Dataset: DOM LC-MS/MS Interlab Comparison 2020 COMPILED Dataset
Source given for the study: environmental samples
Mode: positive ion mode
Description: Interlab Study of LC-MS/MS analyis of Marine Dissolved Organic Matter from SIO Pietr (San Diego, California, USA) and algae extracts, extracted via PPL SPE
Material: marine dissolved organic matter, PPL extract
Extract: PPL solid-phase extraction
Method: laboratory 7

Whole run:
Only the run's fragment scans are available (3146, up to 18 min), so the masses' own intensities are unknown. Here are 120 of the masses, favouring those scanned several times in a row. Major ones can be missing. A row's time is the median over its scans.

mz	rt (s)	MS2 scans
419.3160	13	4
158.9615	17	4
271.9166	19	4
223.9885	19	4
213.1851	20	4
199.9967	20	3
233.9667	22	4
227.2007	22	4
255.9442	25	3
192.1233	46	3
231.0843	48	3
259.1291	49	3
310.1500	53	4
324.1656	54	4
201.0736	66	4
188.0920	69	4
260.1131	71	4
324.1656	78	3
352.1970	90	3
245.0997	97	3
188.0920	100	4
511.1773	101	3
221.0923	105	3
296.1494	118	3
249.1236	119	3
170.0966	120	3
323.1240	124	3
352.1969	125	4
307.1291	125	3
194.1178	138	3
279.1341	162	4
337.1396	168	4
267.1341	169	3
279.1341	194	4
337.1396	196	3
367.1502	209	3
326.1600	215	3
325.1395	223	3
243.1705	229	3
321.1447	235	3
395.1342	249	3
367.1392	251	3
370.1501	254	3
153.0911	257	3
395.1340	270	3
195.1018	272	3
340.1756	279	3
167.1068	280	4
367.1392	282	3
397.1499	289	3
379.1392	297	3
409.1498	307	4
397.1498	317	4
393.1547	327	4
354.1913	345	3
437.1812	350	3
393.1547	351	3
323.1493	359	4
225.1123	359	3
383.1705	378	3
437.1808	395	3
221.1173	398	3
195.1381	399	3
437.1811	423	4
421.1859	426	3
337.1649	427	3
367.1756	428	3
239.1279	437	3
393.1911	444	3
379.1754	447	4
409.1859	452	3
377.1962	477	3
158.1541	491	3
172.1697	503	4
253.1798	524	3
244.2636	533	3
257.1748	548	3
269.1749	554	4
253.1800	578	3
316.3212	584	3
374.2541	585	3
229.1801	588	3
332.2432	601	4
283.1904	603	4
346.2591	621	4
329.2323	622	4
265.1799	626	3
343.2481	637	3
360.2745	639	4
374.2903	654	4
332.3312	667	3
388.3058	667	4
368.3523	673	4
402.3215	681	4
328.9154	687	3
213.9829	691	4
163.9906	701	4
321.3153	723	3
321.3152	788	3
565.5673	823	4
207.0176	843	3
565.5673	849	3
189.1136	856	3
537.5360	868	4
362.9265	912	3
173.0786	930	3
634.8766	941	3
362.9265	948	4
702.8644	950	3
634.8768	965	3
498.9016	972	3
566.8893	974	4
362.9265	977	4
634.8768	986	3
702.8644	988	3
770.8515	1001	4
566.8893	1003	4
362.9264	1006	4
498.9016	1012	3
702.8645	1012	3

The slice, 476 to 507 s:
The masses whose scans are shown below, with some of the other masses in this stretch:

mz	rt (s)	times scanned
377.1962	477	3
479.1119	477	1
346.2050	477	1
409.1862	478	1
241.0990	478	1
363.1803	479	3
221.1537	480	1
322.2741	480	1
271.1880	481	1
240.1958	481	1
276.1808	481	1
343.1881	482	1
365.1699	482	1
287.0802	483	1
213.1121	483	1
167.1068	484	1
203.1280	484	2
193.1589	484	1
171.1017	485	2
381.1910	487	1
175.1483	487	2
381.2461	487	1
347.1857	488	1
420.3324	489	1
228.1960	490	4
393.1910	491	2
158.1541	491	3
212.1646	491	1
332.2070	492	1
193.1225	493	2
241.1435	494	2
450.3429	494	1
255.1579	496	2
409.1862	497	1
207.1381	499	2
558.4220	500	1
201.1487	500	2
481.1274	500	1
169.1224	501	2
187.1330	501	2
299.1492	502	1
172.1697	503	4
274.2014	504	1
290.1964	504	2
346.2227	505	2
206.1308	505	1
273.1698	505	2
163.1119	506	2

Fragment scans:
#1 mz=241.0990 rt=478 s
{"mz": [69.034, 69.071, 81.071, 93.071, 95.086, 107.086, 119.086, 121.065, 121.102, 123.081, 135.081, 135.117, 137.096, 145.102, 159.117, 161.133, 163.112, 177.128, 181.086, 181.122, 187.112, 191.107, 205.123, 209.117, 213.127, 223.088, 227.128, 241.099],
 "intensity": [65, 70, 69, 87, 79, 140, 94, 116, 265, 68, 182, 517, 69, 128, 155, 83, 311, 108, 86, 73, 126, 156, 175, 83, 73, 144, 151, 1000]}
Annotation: The ion is C13H18ClO2+. Confidence 0.99.
Peak formulas, by exact mass: 69.034 C4H5O+ loss of C9H13ClO; 69.071 C5H9+ loss of C8H9ClO2; 81.071 C6H9+ loss of C7H9ClO2; 93.071 C7H9+ loss of C6H9ClO2; 95.086 C7H11+ loss of C6H7ClO2; 107.086 C8H11+ loss of C5H7ClO2; 119.086 C9H11+ loss of C4H7ClO2; 121.065 C8H9O+ loss of C5H9ClO; 121.102 C9H13+ loss of C4H5ClO2; 123.081 C8H11O+ loss of C5H7ClO; 135.081 C9H11O+ loss of C4H7ClO; 135.117 C10H15+ loss of C3H3ClO2; 137.096 C9H13O+ loss of C4H5ClO; 145.102 C11H13+ loss of C2H5ClO2; 159.117 C12H15+ loss of CH3ClO2; 161.133 C12H17+ loss of CHClO2; 163.112 C11H15O+ loss of C2H3ClO; 177.128 C12H17O+ loss of CHClO; 181.122 C11H17O2+ loss of C2HCl; 187.112 C13H15O+; 191.107 C12H15O2+ loss of CH3Cl; 205.123 C13H17O2+ loss of HCl; 223.088 C13H16ClO+ loss of H2O; 241.099 C13H18ClO2+ (precursor)

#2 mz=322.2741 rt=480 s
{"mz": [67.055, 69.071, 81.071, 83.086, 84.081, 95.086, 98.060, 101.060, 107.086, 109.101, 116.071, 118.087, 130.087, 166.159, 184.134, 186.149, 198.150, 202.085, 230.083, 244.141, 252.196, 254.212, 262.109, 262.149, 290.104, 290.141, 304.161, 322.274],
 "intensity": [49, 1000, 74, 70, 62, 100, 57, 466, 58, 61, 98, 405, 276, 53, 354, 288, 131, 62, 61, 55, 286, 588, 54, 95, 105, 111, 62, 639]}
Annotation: The ion is C20H36NO2+. Confidence 0.99.
Peak formulas, by exact mass: 67.055 C5H7+; 69.071 C5H9+; 81.071 C6H9+; 83.086 C6H11+; 84.081 C5H10N+; 95.086 C7H11+; 98.060 C5H8NO+; 101.060 C5H9O2+; 107.086 C8H11+; 109.101 C8H13+; 116.071 C5H10NO2+; 118.087 C5H12NO2+; 130.087 C6H12NO2+ loss of C14H24; 166.159 C11H20N+ loss of C9H16O2; 184.134 C10H18NO2+ loss of C10H18; 186.149 C10H20NO2+ loss of C10H16; 198.150 C11H20NO2+ loss of C9H16; 252.196 C15H26NO2+ loss of C5H10; 254.212 C15H28NO2+ loss of C5H8; 322.274 C20H36NO2+ (precursor)

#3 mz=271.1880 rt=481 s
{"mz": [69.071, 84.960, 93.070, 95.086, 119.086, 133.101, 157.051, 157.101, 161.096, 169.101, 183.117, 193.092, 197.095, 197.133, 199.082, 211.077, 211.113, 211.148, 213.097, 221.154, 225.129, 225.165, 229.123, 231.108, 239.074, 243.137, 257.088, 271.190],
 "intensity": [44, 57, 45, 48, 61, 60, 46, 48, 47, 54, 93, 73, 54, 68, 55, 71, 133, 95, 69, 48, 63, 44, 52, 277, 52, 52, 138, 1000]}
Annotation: Tentative composition C13H28NaO4+. Another ion of the same compound would help confirm this.

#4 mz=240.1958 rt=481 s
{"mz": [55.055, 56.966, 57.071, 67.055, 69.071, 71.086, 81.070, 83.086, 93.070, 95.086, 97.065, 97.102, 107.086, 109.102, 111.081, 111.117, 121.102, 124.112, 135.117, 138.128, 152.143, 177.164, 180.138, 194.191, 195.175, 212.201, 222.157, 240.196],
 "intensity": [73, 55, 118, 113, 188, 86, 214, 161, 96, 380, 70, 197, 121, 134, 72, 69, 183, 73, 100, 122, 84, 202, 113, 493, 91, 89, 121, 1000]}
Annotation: The ion is C14H26NO2+. Confidence 1.00.
Structure candidates, most likely first: 14-amino-14-oxotetradecanoic acid, NC(=O)CCCCCCCCCCCCC(=O)O as [M+H-H2O]+ (in silico) (0.11); azacyclopentadecane-2,15-dione, O=C1CCCCCCCCCCCCC(=O)N1 as [M+H]+ (0.09); 13-cyanotridecanoic acid, N#CCCCCCCCCCCCCC(=O)O as [M+H]+ (0.05); not listed (0.75)
Peak formulas, by exact mass: 55.055 C4H7+ loss of C10H19NO2; 57.071 C4H9+ loss of C10H17NO2; 67.055 C5H7+ loss of C9H19NO2; 69.071 C5H9+ loss of C9H17NO2; 71.086 C5H11+ loss of C9H15NO2; 81.070 C6H9+ loss of C8H17NO2; 83.086 C6H11+ loss of C8H15NO2; 93.070 C7H9+ loss of C7H17NO2; 95.086 C7H11+ loss of C7H15NO2; 97.065 C6H9O+ loss of C8H17NO; 97.102 C7H13+ loss of C7H13NO2; 107.086 C8H11+ loss of C6H15NO2; 109.102 C8H13+ loss of C6H13NO2; 111.081 C7H11O+ loss of C7H15NO; 111.117 C8H15+ loss of C6H11NO2; 121.102 C9H13+ loss of C5H13NO2; 124.112 C8H14N+ loss of C6H12O2; 135.117 C10H15+ loss of C4H11NO2; 138.128 C9H16N+ loss of C5H10O2; 152.143 C10H18N+ loss of C4H8O2; 177.164 C13H21+ loss of CH5NO2; 194.191 C13H24N+ loss of CH2O2; 195.175 C13H23O+ loss of CH3NO; 212.201 C13H26NO+ loss of CO; 240.196 C14H26NO2+ (precursor)

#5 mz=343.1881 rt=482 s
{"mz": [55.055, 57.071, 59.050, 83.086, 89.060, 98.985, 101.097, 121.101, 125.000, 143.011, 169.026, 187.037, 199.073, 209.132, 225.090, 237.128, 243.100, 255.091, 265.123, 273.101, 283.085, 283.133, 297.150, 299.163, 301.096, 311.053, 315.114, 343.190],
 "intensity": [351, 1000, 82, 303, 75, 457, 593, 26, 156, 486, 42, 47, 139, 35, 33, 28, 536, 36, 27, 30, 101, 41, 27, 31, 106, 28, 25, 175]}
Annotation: C14H32O7P+; most likely C14H31O7P as [M+H]+. No structure assigned. Confidence 0.94. Class: Organic phosphoric acids and derivatives.
Peak formulas, by exact mass: 55.055 C4H7+; 57.071 C4H9+; 59.050 C3H7O+; 83.086 C6H11+; 89.060 C4H9O2+; 98.985 H4O4P+; 101.097 C6H13O+; 125.000 C2H6O4P+; 143.011 C2H8O5P+; 169.026 C4H10O5P+ loss of C10H22O2; 187.037 C4H12O6P+ loss of C10H20O; 199.073 C6H16O5P+ loss of C8H16O2; 243.100 C8H20O6P+ loss of C6H12O; 343.190 C14H32O7P+ (precursor)

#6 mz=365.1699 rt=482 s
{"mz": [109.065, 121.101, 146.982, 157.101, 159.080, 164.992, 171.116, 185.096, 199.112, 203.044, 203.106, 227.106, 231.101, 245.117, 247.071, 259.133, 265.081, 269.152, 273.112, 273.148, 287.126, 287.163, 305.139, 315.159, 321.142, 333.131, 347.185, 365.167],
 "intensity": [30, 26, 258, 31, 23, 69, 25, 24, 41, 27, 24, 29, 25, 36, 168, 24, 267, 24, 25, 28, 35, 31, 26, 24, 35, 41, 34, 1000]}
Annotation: Appears at about the same time as scan 5, and the two masses fit one molecule, C14H31O7P, as [M+H]+ there and [M+Na]+ here. Going by this scan only: Small ions: 121.101 C9H13+, 109.065 C7H9O+. Formula candidates: C14H31NaO7P+ 0.31. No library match.

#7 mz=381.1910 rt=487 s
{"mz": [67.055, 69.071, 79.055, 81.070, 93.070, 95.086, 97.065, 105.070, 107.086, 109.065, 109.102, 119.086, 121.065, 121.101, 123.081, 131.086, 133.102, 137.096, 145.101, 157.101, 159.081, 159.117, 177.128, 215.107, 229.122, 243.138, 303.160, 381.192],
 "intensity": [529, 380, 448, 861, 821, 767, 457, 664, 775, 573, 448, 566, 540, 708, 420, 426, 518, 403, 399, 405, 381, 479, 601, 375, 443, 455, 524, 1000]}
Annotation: C20H29O7+; most likely C20H28O7 as [M+H]+. No structure assigned. Confidence 0.93.
Peak formulas, by exact mass: 67.055 C5H7+; 69.071 C5H9+; 79.055 C6H7+; 81.070 C6H9+; 93.070 C7H9+; 95.086 C7H11+; 97.065 C6H9O+; 105.070 C8H9+; 107.086 C8H11+; 109.065 C7H9O+; 109.102 C8H13+; 119.086 C9H11+; 121.065 C8H9O+; 121.101 C9H13+; 123.081 C8H11O+; 131.086 C10H11+; 133.102 C10H13+; 137.096 C9H13O+; 145.101 C11H13+; 157.101 C12H13+; 159.081 C11H11O+; 159.117 C12H15+; 177.128 C12H17O+; 215.107 C14H15O2+ loss of C6H14O5; 229.122 C15H17O2+ loss of C5H12O5; 303.160 C18H23O4+ loss of C2H6O3; 381.192 C20H29O7+ (precursor)

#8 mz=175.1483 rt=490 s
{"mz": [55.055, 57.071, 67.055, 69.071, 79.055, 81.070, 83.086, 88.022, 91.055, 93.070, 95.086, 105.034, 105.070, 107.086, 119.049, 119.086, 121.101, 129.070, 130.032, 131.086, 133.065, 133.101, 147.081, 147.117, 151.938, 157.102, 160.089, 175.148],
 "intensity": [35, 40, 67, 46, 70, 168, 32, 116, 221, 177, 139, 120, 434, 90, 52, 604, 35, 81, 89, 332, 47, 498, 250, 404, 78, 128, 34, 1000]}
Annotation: The ion is C13H19+. May be an in-source fragment. Confidence 1.00.
Peak formulas, by exact mass: 55.055 C4H7+ loss of C9H12; 57.071 C4H9+ loss of C9H10; 67.055 C5H7+ loss of C8H12; 69.071 C5H9+ loss of C8H10; 79.055 C6H7+ loss of C7H12; 81.070 C6H9+ loss of C7H10; 83.086 C6H11+ loss of C7H8; 91.055 C7H7+ loss of C6H12; 93.070 C7H9+ loss of C6H10; 95.086 C7H11+ loss of C6H8; 105.070 C8H9+ loss of C5H10; 107.086 C8H11+ loss of C5H8; 119.086 C9H11+ loss of C4H8; 121.101 C9H13+ loss of C4H6; 131.086 C10H11+ loss of C3H8; 133.101 C10H13+ loss of C3H6; 147.117 C11H15+ loss of C2H4; 175.148 C13H19+ (precursor)

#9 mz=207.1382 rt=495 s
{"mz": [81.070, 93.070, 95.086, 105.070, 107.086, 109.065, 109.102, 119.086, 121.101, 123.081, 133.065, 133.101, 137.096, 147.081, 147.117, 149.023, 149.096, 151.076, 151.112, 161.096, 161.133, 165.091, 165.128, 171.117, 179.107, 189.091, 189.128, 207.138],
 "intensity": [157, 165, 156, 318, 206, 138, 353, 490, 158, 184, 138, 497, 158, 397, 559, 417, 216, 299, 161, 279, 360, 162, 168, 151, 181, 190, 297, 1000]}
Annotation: The ion is C13H19O2+. Confidence 0.99.
Peak formulas, by exact mass: 81.070 C6H9+ loss of C7H10O2; 93.070 C7H9+ loss of C6H10O2; 95.086 C7H11+ loss of C6H8O2; 105.070 C8H9+ loss of C5H10O2; 107.086 C8H11+ loss of C5H8O2; 109.065 C7H9O+ loss of C6H10O; 109.102 C8H13+ loss of C5H6O2; 119.086 C9H11+ loss of C4H8O2; 121.101 C9H13+ loss of C4H6O2; 123.081 C8H11O+ loss of C5H8O; 133.065 C9H9O+ loss of C4H10O; 133.101 C10H13+ loss of C3H6O2; 137.096 C9H13O+ loss of C4H6O; 147.081 C10H11O+ loss of C3H8O; 147.117 C11H15+ loss of C2H4O2; 149.096 C10H13O+ loss of C3H6O; 151.076 C9H11O2+ loss of C4H8; 151.112 C10H15O+ loss of C3H4O; 161.096 C11H13O+ loss of C2H6O; 161.133 C12H17+ loss of CH2O2; 165.091 C10H13O2+ loss of C3H6; 165.128 C11H17O+ loss of C2H2O; 171.117 C13H15+ loss of 2 H2O; 179.107 C11H15O2+ loss of C2H4; 189.128 C13H17O+ loss of H2O; 207.138 C13H19O2+ (precursor)

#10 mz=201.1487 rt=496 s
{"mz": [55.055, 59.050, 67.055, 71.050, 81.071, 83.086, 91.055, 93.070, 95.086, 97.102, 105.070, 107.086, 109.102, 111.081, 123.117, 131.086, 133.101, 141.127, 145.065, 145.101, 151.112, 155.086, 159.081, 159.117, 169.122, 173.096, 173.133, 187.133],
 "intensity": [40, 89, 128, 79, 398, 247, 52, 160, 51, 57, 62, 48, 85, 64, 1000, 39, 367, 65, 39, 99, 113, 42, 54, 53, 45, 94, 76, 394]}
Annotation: C11H21O3+; most likely C11H20O3 as [M+H]+. No structure assigned. Confidence 0.97. Class: Fatty Acyls.
Structure candidates for C11H20O3 [M+H]+, most likely first: Methyl 9-oxodecanoate, COC(=O)CCCCCCCC(C)=O (0.43); methyl (2S,4S,6R)-2,4,6-trimethyl-7-oxoheptanoate, COC(=O)C(C)CC(C)CC(C)C=O (0.05); not listed (0.52)
Peak formulas, by exact mass: 59.050 C3H7O+ loss of C8H14O2; 67.055 C5H7+ loss of C6H14O3; 71.050 C4H7O+ loss of C7H14O2; 81.071 C6H9+ loss of C5H12O3; 83.086 C6H11+ loss of C5H10O3; 91.055 C7H7+; 93.070 C7H9+; 95.086 C7H11+ loss of C4H10O3; 97.102 C7H13+ loss of C4H8O3; 105.070 C8H9+; 107.086 C8H11+; 109.102 C8H13+ loss of C3H8O3; 111.081 C7H11O+ loss of C4H10O2; 123.117 C9H15+ loss of C2H6O3; 133.101 C10H13+; 141.127 C9H17O+ loss of C2H4O2; 151.112 C10H15O+; 169.122 C10H17O2+ loss of CH4O; 187.133 C10H19O3+ loss of CH2

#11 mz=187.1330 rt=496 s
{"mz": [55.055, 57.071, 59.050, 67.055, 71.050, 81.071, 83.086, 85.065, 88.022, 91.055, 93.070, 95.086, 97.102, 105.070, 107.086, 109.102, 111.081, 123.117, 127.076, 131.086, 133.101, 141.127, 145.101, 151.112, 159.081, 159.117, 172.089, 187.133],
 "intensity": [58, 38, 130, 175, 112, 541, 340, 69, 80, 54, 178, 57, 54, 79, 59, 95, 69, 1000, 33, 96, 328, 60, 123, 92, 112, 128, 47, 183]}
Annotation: The ion is C10H19O3+. May be an in-source fragment. Confidence 1.00.
Peak formulas, by exact mass: 55.055 C4H7+ loss of C6H12O3; 59.050 C3H7O+ loss of C7H12O2; 67.055 C5H7+ loss of C5H12O3; 71.050 C4H7O+ loss of C6H12O2; 81.071 C6H9+ loss of C4H10O3; 83.086 C6H11+ loss of C4H8O3; 85.065 C5H9O+ loss of C5H10O2; 91.055 C7H7+; 93.070 C7H9+; 95.086 C7H11+ loss of C3H8O3; 97.102 C7H13+ loss of C3H6O3; 105.070 C8H9+; 107.086 C8H11+; 109.102 C8H13+ loss of C2H6O3; 111.081 C7H11O+ loss of C3H8O2; 123.117 C9H15+ loss of CH2O2 + H2O; 133.101 C10H13+ loss of 3 H2O; 141.127 C9H17O+ loss of CH2O2; 151.112 C10H15O+ loss of 2 H2O; 187.133 C10H19O3+ (precursor)

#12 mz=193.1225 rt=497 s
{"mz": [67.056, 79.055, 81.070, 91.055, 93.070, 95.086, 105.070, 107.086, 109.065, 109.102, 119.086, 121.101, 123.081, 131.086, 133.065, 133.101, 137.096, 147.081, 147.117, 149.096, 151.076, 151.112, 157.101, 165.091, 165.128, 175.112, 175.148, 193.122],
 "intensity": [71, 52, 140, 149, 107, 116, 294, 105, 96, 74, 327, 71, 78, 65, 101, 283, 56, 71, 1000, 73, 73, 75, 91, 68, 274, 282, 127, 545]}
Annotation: The ion is C12H17O2+. Confidence 1.00.
Peak formulas, by exact mass: 79.055 C6H7+ loss of C6H10O2; 81.070 C6H9+ loss of C6H8O2; 91.055 C7H7+ loss of C5H10O2; 93.070 C7H9+ loss of C5H8O2; 95.086 C7H11+ loss of C5H6O2; 105.070 C8H9+ loss of C4H8O2; 107.086 C8H11+ loss of C4H6O2; 109.065 C7H9O+ loss of C5H8O; 109.102 C8H13+ loss of C4H4O2; 119.086 C9H11+ loss of C3H6O2; 121.101 C9H13+ loss of C3H4O2; 123.081 C8H11O+ loss of C4H6O; 131.086 C10H11+ loss of C2H6O2; 133.065 C9H9O+ loss of C3H8O; 133.101 C10H13+ loss of C2H4O2; 137.096 C9H13O+ loss of C3H4O; 147.081 C10H11O+ loss of C2H6O; 147.117 C11H15+ loss of CH2O2; 149.096 C10H13O+ loss of C2H4O; 151.076 C9H11O2+ loss of C3H6; 151.112 C10H15O+ loss of C2H2O; 157.101 C12H13+ loss of 2 H2O; 165.091 C10H13O2+ loss of C2H4; 165.128 C11H17O+ loss of CO; 175.112 C12H15O+ loss of H2O; 193.122 C12H17O2+ (precursor)

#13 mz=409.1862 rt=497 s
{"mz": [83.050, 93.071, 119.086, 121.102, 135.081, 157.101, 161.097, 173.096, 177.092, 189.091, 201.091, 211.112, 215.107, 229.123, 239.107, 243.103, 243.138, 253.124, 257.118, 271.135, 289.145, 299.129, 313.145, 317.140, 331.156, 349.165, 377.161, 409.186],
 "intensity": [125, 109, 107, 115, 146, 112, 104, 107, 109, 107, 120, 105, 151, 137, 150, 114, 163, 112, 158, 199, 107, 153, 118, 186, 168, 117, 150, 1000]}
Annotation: C21H29O8+; most likely C21H28O8 as [M+H]+. No structure assigned. Confidence 0.93.
Peak formulas, by exact mass: 83.050 C5H7O+; 93.071 C7H9+; 119.086 C9H11+; 121.102 C9H13+; 135.081 C9H11O+; 157.101 C12H13+; 161.097 C11H13O+; 173.096 C12H13O+; 177.092 C11H13O2+; 189.091 C12H13O2+; 201.091 C13H13O2+; 211.112 C15H15O+ loss of C6H14O7; 215.107 C14H15O2+ loss of C7H14O6; 229.123 C15H17O2+ loss of C6H12O6; 243.103 C15H15O3+ loss of C6H14O5; 243.138 C16H19O2+ loss of C5H10O6; 257.118 C16H17O3+ loss of C5H12O5; 271.135 C17H19O3+ loss of C4H10O5; 289.145 C17H21O4+ loss of C4H8O4; 299.129 C18H19O4+; 313.145 C19H21O4+; 317.140 C18H21O5+ loss of C3H8O3; 331.156 C19H23O5+ loss of C2H6O3; 349.165 C19H25O6+ loss of C2H4O2; 377.161 C20H25O7+ loss of CH4O; 409.186 C21H29O8+ (precursor)

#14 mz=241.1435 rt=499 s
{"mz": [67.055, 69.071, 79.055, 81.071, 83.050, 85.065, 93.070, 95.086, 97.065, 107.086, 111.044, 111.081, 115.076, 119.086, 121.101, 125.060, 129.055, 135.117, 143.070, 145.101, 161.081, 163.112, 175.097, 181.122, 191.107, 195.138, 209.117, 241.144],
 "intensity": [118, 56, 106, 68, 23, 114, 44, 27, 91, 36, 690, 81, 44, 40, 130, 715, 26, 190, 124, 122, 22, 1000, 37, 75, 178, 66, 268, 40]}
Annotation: The ion is C13H21O4+. Confidence 0.99.
Peak formulas, by exact mass: 67.055 C5H7+ loss of C8H14O4; 69.071 C5H9+ loss of C8H12O4; 79.055 C6H7+ loss of C7H14O4; 81.071 C6H9+ loss of C7H12O4; 85.065 C5H9O+ loss of C8H12O3; 93.070 C7H9+ loss of C6H12O4; 97.065 C6H9O+ loss of C7H12O3; 111.044 C6H7O2+ loss of C7H14O2; 111.081 C7H11O+ loss of C6H10O3; 115.076 C6H11O2+ loss of C7H10O2; 119.086 C9H11+ loss of C4H10O4; 121.101 C9H13+ loss of C4H8O4; 125.060 C7H9O2+ loss of C6H12O2; 135.117 C10H15+ loss of C3H6O4; 143.070 C7H11O3+ loss of C6H10O; 145.101 C11H13+; 163.112 C11H15O+ loss of C2H6O3; 181.122 C11H17O2+ loss of C2H4O2; 191.107 C12H15O2+; 195.138 C12H19O2+ loss of CH2O2; 209.117 C12H17O3+ loss of CH4O; 241.144 C13H21O4+ (precursor)

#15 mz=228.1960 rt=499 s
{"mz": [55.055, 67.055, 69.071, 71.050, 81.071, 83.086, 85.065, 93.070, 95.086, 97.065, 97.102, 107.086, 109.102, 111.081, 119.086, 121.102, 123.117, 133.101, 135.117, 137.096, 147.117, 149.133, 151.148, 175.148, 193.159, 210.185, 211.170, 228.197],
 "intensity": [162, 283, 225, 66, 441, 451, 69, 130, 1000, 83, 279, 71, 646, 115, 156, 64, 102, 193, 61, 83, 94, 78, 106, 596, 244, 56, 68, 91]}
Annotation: The ion is C13H26NO2+. Confidence 1.00.
Peak formulas, by exact mass: 55.055 C4H7+ loss of C9H19NO2; 67.055 C5H7+ loss of C8H19NO2; 69.071 C5H9+ loss of C8H17NO2; 71.050 C4H7O+ loss of C9H19NO; 81.071 C6H9+ loss of C7H17NO2; 83.086 C6H11+ loss of C7H15NO2; 85.065 C5H9O+ loss of C8H17NO; 93.070 C7H9+; 95.086 C7H11+ loss of C6H15NO2; 97.065 C6H9O+ loss of C7H17NO; 97.102 C7H13+ loss of C6H13NO2; 107.086 C8H11+; 109.102 C8H13+ loss of C5H13NO2; 111.081 C7H11O+ loss of C6H15NO; 119.086 C9H11+; 121.102 C9H13+; 123.117 C9H15+ loss of C4H11NO2; 133.101 C10H13+; 135.117 C10H15+; 147.117 C11H15+; 149.133 C11H17+; 151.148 C11H19+ loss of C2H7NO2; 175.148 C13H19+ loss of 2 H2O + NH3; 193.159 C13H21O+ loss of H2O + NH3; 210.185 C13H24NO+ loss of H2O; 211.170 C13H23O2+ loss of NH3; 228.197 C13H26NO2+ (precursor)

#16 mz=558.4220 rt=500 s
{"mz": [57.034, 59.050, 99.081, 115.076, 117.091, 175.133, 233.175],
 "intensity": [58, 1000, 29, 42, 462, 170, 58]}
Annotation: PPG (9), CC(O)COC(C)COC(C)COC(C)COC(C)COC(C)COC(C)COC(C)COC(C)CO; C27H56O10, [M+NH4]+. No standard was run. Confidence 0.97. Class: Organooxygen compounds.
Structure candidates for C27H56O10 [M+NH4]+, most likely first: PPG (9), CC(O)COC(C)COC(C)COC(C)COC(C)COC(C)COC(C)COC(C)COC(C)CO (0.97); not listed (0.03)
Peak formulas, by exact mass: 57.034 C3H5O+; 59.050 C3H7O+; 115.076 C6H11O2+; 117.091 C6H13O2+; 175.133 C9H19O3+; 233.175 C12H25O4+

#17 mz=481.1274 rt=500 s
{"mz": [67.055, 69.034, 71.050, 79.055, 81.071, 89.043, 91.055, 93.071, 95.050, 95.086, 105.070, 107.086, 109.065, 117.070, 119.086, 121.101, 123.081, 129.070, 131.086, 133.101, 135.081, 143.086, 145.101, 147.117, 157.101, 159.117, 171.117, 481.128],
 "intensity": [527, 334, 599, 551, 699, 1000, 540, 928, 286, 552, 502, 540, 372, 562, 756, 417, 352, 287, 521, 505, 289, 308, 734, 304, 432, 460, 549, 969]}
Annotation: Small ions: 171.117 C13H15+, 159.117 C12H15+, 157.101 C12H13+, 147.117 C11H15+, 145.101 C11H13+, 143.086 C11H11+, 135.081 C9H11O+, 133.101 C10H13+, 131.086 C10H11+, 123.081 C8H11O+, 121.101 C9H13+, 119.086 C9H11+, 117.070 C9H9+, 109.065 C7H9O+, 107.086 C8H11+, 105.070 C8H9+, 95.086 C7H11+, 95.050 C6H7O+, 93.071 C7H9+, 91.055 C7H7+, 81.071 C6H9+, 79.055 C6H7+, 71.050 C4H7O+, 69.034 C4H5O+, 67.055 C5H7+. Possible markers: 91.055 (benzyl or tropylium). Formula candidates: C21H25N2O9S+ 0.47. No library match.

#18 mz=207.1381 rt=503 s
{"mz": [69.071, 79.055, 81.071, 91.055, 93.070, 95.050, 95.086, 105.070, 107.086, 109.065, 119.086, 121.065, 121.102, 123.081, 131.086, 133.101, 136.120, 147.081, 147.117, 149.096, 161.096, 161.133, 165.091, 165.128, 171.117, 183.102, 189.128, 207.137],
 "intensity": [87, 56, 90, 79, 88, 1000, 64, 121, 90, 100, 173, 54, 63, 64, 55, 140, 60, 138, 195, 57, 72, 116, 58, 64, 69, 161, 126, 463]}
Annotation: The ion is C13H19O2+. Confidence 1.00.
Peak formulas, by exact mass: 69.071 C5H9+ loss of C8H10O2; 79.055 C6H7+ loss of C7H12O2; 81.071 C6H9+ loss of C7H10O2; 91.055 C7H7+ loss of C6H12O2; 93.070 C7H9+ loss of C6H10O2; 95.050 C6H7O+ loss of C7H12O; 95.086 C7H11+ loss of C6H8O2; 105.070 C8H9+ loss of C5H10O2; 107.086 C8H11+ loss of C5H8O2; 109.065 C7H9O+ loss of C6H10O; 119.086 C9H11+ loss of C4H8O2; 121.065 C8H9O+ loss of C5H10O; 121.102 C9H13+ loss of C4H6O2; 123.081 C8H11O+ loss of C5H8O; 131.086 C10H11+ loss of C3H8O2; 133.101 C10H13+ loss of C3H6O2; 147.081 C10H11O+ loss of C3H8O; 147.117 C11H15+ loss of C2H4O2; 149.096 C10H13O+ loss of C3H6O; 161.096 C11H13O+ loss of C2H6O; 161.133 C12H17+ loss of CH2O2; 165.091 C10H13O2+ loss of C3H6; 165.128 C11H17O+ loss of C2H2O; 171.117 C13H15+ loss of 2 H2O; 189.128 C13H17O+ loss of H2O; 207.137 C13H19O2+ (precursor)

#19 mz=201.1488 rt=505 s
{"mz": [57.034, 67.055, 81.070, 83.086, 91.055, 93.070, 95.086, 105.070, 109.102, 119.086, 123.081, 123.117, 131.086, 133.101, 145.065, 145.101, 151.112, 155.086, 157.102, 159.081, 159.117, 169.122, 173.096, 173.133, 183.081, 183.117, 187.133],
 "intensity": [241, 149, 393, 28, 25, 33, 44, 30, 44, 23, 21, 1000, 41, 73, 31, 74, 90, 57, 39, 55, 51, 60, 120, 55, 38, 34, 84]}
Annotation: C11H21O3+; most likely C11H20O3 as [M+H]+. No structure assigned. Confidence 0.98.
Peak formulas, by exact mass: 57.034 C3H5O+ loss of C8H16O2; 67.055 C5H7+ loss of C6H14O3; 81.070 C6H9+ loss of C5H12O3; 95.086 C7H11+ loss of C4H10O3; 109.102 C8H13+ loss of C3H8O3; 123.117 C9H15+ loss of C2H6O3; 131.086 C10H11+; 133.101 C10H13+; 151.112 C10H15O+; 169.122 C10H17O2+ loss of CH4O; 187.133 C10H19O3+ loss of CH2

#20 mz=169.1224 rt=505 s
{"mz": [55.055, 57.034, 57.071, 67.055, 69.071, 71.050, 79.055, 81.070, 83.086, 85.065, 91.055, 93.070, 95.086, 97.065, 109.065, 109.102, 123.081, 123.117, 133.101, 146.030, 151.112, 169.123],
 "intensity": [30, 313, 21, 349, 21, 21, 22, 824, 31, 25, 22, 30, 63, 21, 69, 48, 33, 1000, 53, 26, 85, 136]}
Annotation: The ion is C10H17O2+. Confidence 1.00.
Peak formulas, by exact mass: 57.034 C3H5O+ loss of C7H12O; 67.055 C5H7+ loss of C5H10O2; 81.070 C6H9+ loss of C4H8O2; 95.086 C7H11+ loss of C3H6O2; 109.065 C7H9O+ loss of C3H8O; 109.102 C8H13+ loss of C2H4O2; 123.117 C9H15+ loss of CH2O2; 133.101 C10H13+ loss of 2 H2O; 151.112 C10H15O+ loss of H2O; 169.123 C10H17O2+ (precursor)

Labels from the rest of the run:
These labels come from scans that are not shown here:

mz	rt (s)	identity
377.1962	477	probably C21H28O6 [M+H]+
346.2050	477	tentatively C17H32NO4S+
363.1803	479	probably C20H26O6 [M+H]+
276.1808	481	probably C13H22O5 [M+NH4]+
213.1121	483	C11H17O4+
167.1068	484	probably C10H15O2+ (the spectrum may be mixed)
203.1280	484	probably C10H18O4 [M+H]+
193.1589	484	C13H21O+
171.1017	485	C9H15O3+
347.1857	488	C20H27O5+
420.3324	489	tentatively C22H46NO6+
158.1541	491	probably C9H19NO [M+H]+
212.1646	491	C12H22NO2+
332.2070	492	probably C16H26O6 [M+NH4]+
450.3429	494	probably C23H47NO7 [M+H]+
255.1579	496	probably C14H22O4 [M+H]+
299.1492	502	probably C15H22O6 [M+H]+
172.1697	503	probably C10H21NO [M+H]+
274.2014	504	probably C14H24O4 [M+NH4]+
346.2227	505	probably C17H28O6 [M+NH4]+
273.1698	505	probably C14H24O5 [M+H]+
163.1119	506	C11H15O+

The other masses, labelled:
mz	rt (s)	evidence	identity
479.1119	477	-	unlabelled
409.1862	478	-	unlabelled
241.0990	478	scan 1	C13H18ClO2+
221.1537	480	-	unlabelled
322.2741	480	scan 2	C20H36NO2+
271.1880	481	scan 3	tentatively C13H28NaO4+
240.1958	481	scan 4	C14H26NO2+
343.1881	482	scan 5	probably C14H31O7P [M+H]+
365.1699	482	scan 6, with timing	probably [M+Na]+ of the molecule that gives 343.1881 (C14H31O7P)
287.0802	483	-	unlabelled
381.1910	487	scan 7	probably C20H28O7 [M+H]+
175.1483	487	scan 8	C13H19+
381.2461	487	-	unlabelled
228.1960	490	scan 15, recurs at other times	C13H26NO2+ (perhaps background, or a peak's tail)
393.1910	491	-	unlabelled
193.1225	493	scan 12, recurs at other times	C12H17O2+ (perhaps background, or a peak's tail)
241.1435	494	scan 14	C13H21O4+
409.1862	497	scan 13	probably C21H28O8 [M+H]+
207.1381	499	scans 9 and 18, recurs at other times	C13H19O2+ (perhaps background, or a peak's tail)
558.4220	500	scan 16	PPG (9), C27H56O10 [M+NH4]+, usually a lab contaminant
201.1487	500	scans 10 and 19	probably C11H20O3 [M+H]+
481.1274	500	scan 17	unlabelled
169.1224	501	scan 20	C10H17O2+
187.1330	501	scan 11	C10H19O3+
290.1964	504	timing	probably [M+NH4]+ of the molecule that gives 273.1698 (C14H24O5)
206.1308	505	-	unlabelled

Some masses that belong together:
- At 482 s, 2 masses probably come from one molecule, C14H31O7P: 343.1881 [M+H]+ and 365.1699 [M+Na]+.
- At 505 s, 2 masses probably come from one molecule, C14H24O5: 273.1698 [M+H]+ and 290.1964 [M+NH4]+.